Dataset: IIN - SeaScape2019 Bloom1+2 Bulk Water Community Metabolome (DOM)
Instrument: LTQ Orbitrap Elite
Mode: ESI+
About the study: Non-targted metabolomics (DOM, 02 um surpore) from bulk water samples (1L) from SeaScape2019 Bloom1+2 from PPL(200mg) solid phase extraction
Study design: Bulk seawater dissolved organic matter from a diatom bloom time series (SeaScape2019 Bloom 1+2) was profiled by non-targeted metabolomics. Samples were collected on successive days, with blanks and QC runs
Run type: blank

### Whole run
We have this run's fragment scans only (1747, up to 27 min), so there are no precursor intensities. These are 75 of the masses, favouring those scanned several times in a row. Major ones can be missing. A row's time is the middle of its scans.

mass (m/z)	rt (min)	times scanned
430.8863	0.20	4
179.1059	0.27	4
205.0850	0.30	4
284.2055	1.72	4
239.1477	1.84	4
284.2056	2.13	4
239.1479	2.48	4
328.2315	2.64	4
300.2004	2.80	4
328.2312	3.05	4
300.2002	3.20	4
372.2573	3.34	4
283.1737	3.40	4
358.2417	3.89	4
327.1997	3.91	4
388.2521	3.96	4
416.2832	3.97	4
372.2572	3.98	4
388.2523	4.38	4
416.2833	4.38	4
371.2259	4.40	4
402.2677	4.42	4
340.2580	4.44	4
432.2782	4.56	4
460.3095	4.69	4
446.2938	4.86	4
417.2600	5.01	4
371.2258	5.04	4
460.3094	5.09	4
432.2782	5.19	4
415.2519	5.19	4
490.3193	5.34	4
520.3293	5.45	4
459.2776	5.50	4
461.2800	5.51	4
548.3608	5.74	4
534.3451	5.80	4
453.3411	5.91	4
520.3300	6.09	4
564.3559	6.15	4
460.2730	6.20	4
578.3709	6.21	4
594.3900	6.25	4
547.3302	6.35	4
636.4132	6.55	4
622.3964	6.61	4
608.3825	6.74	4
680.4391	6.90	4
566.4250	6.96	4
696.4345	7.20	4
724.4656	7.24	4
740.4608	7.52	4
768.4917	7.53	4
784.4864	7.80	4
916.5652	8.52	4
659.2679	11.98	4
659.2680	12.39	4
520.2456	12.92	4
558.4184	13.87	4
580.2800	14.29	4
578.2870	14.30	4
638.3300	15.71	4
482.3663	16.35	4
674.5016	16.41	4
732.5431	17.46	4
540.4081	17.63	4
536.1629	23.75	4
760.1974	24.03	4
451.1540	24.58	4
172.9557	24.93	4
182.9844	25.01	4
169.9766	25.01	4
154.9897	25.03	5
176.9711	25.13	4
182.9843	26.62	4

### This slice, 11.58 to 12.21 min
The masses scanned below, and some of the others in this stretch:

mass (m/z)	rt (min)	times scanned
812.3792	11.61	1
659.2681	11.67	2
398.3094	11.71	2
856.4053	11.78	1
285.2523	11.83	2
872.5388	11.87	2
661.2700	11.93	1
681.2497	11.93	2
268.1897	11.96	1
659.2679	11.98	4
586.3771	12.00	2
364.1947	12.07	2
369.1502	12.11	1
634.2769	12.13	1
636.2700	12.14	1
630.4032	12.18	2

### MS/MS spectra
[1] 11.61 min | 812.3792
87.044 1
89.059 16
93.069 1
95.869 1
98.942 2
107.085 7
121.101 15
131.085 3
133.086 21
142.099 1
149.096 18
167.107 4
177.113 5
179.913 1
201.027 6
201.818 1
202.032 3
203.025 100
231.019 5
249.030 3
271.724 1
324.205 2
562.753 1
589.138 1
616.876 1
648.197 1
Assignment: Small ions: 149.096 C10H13O+, 133.086 C6H13O3+, 121.101 C9H13+, 107.085 C8H11+, 89.059 C4H9O2+.

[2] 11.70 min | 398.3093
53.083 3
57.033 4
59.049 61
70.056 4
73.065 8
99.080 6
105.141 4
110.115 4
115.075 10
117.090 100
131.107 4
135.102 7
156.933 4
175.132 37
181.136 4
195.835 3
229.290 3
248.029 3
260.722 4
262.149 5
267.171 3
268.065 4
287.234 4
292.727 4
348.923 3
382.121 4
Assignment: Ion C19H44NO7+, likely [M+NH4]+ of C19H40O7; structure open. Estimated probability 0.94. Likely class: Organooxygen compounds.
Peak assignments: 59.049 C3H7O+ | 73.065 C4H9O+ | 99.080 C6H11O+ | 115.075 C6H11O2+ | 117.090 C6H13O2+ | 131.107 C7H15O2+ | 135.102 C6H15O3+ | 175.132 C9H19O3+

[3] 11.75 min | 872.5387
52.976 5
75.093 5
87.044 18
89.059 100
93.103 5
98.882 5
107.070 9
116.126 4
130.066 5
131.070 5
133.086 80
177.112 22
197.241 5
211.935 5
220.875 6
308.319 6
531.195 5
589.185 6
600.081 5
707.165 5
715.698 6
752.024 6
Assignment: [M+NH4]+ of C38H78O20; a weak lead is OCCOCCOCCOCCOCCOCCOCCOCCOCCOCCOCCOCCOCCOCCOCCOCCOCCOCCOCCO or something close to it. Estimated probability 0.52. Likely class: Organooxygen compounds.
Peak assignments: 87.044 C4H7O2+ | 89.059 C4H9O2+ | 107.070 C4H11O3+ | 131.070 C6H11O3+ | 133.086 C6H13O3+ | 177.112 C8H17O4+
Chance of each structure for C38H78O20 [M+NH4]+: OCCOCCOCCOCCOCCOCCOCCOCCOCCOCCOCCOCCOCCOCCOCCOCCOCCOCCOCCO (41%) | not listed (59%)

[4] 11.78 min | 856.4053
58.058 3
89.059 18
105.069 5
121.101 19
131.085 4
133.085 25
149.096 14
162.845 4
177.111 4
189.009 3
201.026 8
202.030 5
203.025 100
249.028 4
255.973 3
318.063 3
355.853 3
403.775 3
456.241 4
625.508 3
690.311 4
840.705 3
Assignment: Small ions: 149.096 C10H13O+, 133.085 C6H13O3+, 121.101 C9H13+, 89.059 C4H9O2+.

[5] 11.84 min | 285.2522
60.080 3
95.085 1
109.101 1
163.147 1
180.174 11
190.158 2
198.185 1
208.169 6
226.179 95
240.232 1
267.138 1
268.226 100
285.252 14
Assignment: The ion is C16H33N2O2+. Estimated probability 0.99. Likely class: Fatty Acyls.
Peak assignments: 180.174 C12H22N+ | 208.169 C13H22NO+ | 226.179 C13H24NO2+ (loss of C3H9N) | 268.226 C16H30NO2+ (loss of NH3) | 285.252 C16H33N2O2+ (precursor)

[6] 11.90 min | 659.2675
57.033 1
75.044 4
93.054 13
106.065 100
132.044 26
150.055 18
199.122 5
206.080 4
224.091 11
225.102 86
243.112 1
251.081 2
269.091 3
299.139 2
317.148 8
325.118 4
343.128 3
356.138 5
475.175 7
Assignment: Ion C35H39N4O9+, likely [M+H]+ of C35H38N4O9; structure open. Estimated probability 0.91. Likely class: Benzene and substituted derivatives.
Peak assignments: 75.044 C3H7O2+ | 93.054 C3H9O3+ | 106.065 C7H8N+ | 132.044 C8H6NO+ | 150.055 C8H8NO2+ | 199.122 C13H15N2+ | 224.091 C11H14NO4+ | 225.102 C14H13N2O+ | 317.148 C17H21N2O4+ | 325.118 C18H17N2O4+ | 356.138 C22H18N3O2+ | 475.175 C28H27O7+
Chance of each structure for C35H38N4O9 [M+H]+: O=C(Nc1ccc(Cc2ccc(NC(=O)OCC(O)CO)cc2)cc1)Nc1ccc(Cc2ccc(NC(=O)OCC(O)CO)cc2)cc1 (in silico) (20%) | not listed (80%)

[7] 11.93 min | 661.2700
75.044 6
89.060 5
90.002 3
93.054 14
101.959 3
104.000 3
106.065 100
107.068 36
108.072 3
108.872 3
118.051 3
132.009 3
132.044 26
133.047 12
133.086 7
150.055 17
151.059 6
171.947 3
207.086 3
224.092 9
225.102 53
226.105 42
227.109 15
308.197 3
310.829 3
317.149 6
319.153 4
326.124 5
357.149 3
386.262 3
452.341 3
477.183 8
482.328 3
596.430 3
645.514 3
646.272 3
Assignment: Small ions: 106.065 C7H8N+, 93.054 C3H9O3+, 75.044 C3H7O2+.

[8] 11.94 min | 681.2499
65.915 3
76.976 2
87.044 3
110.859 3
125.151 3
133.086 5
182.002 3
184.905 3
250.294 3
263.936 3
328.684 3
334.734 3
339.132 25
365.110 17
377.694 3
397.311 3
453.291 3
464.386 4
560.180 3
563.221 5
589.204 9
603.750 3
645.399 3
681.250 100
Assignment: Comes out with scan 6, and together they fit one molecule, C35H38N4O9, as [M+H]+ there and [M+Na]+ here. That would make the ion C35H38N4NaO9+.
Peak assignments: 87.044 C4H7O2+ | 339.132 C19H19N2O4+ | 365.110 C18H18N2NaO5+ | 560.180 C33H26N3O6+ | 589.204 C32H30N4NaO6+ (loss of C3H8O3) | 681.250 C35H38N4NaO9+ (precursor)

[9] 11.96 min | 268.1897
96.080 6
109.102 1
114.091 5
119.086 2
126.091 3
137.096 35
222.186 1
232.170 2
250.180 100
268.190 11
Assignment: Ion C15H26NO3+, likely [M+H]+ of C15H25NO3; structure open. Estimated probability 0.96.
Peak assignments: 96.080 C6H10N+ | 114.091 C6H12NO+ | 137.096 C9H13O+ | 250.180 C15H24NO2+ (loss of H2O) | 268.190 C15H26NO3+ (precursor)
Chance of each structure for C15H25NO3 [M+H]+: 2-[1-[(2-oxoazepan-1-yl)methyl]cyclohexyl]acetic acid, O=C(O)CC1(CN2CCCCCC2=O)CCCCC1 (45%) | not listed (55%)

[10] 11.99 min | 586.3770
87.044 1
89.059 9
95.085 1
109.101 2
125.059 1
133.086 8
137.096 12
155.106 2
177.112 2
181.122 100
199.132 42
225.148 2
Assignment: Ion C27H56NO12+, likely [M+NH4]+ of C27H52O12; structure open. Estimated probability 0.95.
Peak assignments: 89.059 C4H9O2+ | 133.086 C6H13O3+ | 137.096 C9H13O+ | 181.122 C11H17O2+ | 199.132 C11H19O3+

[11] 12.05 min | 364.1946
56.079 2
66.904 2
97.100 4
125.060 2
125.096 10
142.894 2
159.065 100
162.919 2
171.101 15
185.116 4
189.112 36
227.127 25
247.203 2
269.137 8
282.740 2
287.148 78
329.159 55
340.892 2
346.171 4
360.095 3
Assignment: Best ion formula, uncertain: C16H30NO8+.
Peak assignments: 125.096 C8H13O+ | 159.065 C7H11O4+ | 171.101 C9H15O3+ | 185.116 C10H17O3+ | 189.112 C9H17O4+ | 227.127 C12H19O4+ | 269.137 C14H21O5+ | 287.148 C14H23O6+ (loss of C2H7NO2) | 329.159 C16H25O7+ (loss of H2O + NH3)

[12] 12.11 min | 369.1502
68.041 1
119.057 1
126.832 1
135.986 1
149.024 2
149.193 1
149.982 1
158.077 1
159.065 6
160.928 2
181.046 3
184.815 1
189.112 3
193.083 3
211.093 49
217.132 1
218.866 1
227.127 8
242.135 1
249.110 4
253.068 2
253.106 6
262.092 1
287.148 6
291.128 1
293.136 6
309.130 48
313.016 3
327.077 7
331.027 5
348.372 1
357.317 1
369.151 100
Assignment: Ion C16H26NaO8+, likely [M+Na]+ of C16H26O8; structure open. Estimated probability 0.95.
Peak assignments: 159.065 C7H11O4+ | 181.046 C7H10NaO4+ | 189.112 C9H17O4+ | 193.083 C9H14NaO3+ | 211.093 C9H16NaO4+ | 227.127 C12H19O4+ | 249.110 C12H18NaO4+ | 253.106 C13H17O5+ | 287.148 C14H23O6+ (loss of C2H3NaO2) | 309.130 C14H22NaO6+ (loss of C2H4O2) | 369.151 C16H26NaO8+ (precursor)

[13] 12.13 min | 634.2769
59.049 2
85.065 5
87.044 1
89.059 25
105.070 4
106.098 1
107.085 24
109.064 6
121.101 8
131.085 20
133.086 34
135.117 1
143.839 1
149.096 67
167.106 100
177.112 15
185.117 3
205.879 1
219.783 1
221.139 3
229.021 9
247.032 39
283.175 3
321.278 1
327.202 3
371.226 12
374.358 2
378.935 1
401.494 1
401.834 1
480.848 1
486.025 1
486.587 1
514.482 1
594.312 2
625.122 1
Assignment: Small ions: 149.096 C10H13O+, 133.086 C6H13O3+, 131.085 C10H11+, 121.101 C9H13+, 109.064 C7H9O+, 107.085 C8H11+, 89.059 C4H9O2+, 85.065 C5H9O+.

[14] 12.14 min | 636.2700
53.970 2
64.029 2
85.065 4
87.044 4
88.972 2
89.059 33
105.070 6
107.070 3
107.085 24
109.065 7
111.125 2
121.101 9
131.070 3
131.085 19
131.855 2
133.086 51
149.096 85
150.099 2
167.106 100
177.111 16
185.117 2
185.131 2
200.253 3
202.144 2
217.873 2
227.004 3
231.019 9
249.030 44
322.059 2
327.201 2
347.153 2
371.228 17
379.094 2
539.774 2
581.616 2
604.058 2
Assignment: Small ions: 167.106 C10H15O2+, 149.096 C10H13O+, 133.086 C6H13O3+, 131.085 C10H11+, 121.101 C9H13+, 109.065 C7H9O+, 107.085 C8H11+, 105.070 C8H9+, 89.059 C4H9O2+.

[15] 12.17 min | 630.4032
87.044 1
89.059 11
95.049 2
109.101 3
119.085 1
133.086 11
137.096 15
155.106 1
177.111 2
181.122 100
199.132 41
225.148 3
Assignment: Formula candidates: C29H60NO13+ 0.61. The first would be C29H56O13 as [M+NH4]+. Under C29H60NO13+: fragments: 199.132 C11H19O3+, 181.122 C11H17O2+, 137.096 C9H13O+, 133.086 C6H13O3+, 89.059 C4H9O2+.

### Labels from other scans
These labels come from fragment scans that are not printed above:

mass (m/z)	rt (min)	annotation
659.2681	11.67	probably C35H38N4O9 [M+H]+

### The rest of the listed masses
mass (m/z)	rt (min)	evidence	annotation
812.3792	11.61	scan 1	unknown
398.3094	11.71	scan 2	probably C19H40O7 [M+NH4]+
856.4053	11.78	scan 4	unknown
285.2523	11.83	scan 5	C16H33N2O2+
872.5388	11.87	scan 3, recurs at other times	tentatively OCCOCCOCCOCCOCCOCCOCCOCCOCCOCCOCCOCCOCCOCCOCCOCCOCCOCCOCCO or an isomer, C38H78O20 [M+NH4]+, usually a lab contaminant (perhaps background, or a peak's tail)
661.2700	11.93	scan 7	unknown
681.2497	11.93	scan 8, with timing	probably [M+Na]+ of the molecule that gives 659.2679 (C35H38N4O9)
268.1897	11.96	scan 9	probably C15H25NO3 [M+H]+
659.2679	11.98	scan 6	probably C35H38N4O9 [M+H]+
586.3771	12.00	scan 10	probably C27H52O12 [M+NH4]+
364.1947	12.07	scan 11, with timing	probably [M+NH4]+ of the molecule that gives 369.1502 (C16H26O8)
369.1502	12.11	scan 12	probably C16H26O8 [M+Na]+
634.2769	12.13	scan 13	unknown
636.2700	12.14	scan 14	unknown
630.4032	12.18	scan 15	unknown

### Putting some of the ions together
- At 11.98 min, 2 masses probably come from one molecule, C35H38N4O9: 659.2679 [M+H]+ and 681.2497 [M+Na]+.
- At 12.11 min, 2 masses probably come from one molecule, C16H26O8: 369.1502 [M+Na]+ and 364.1947 [M+NH4]+.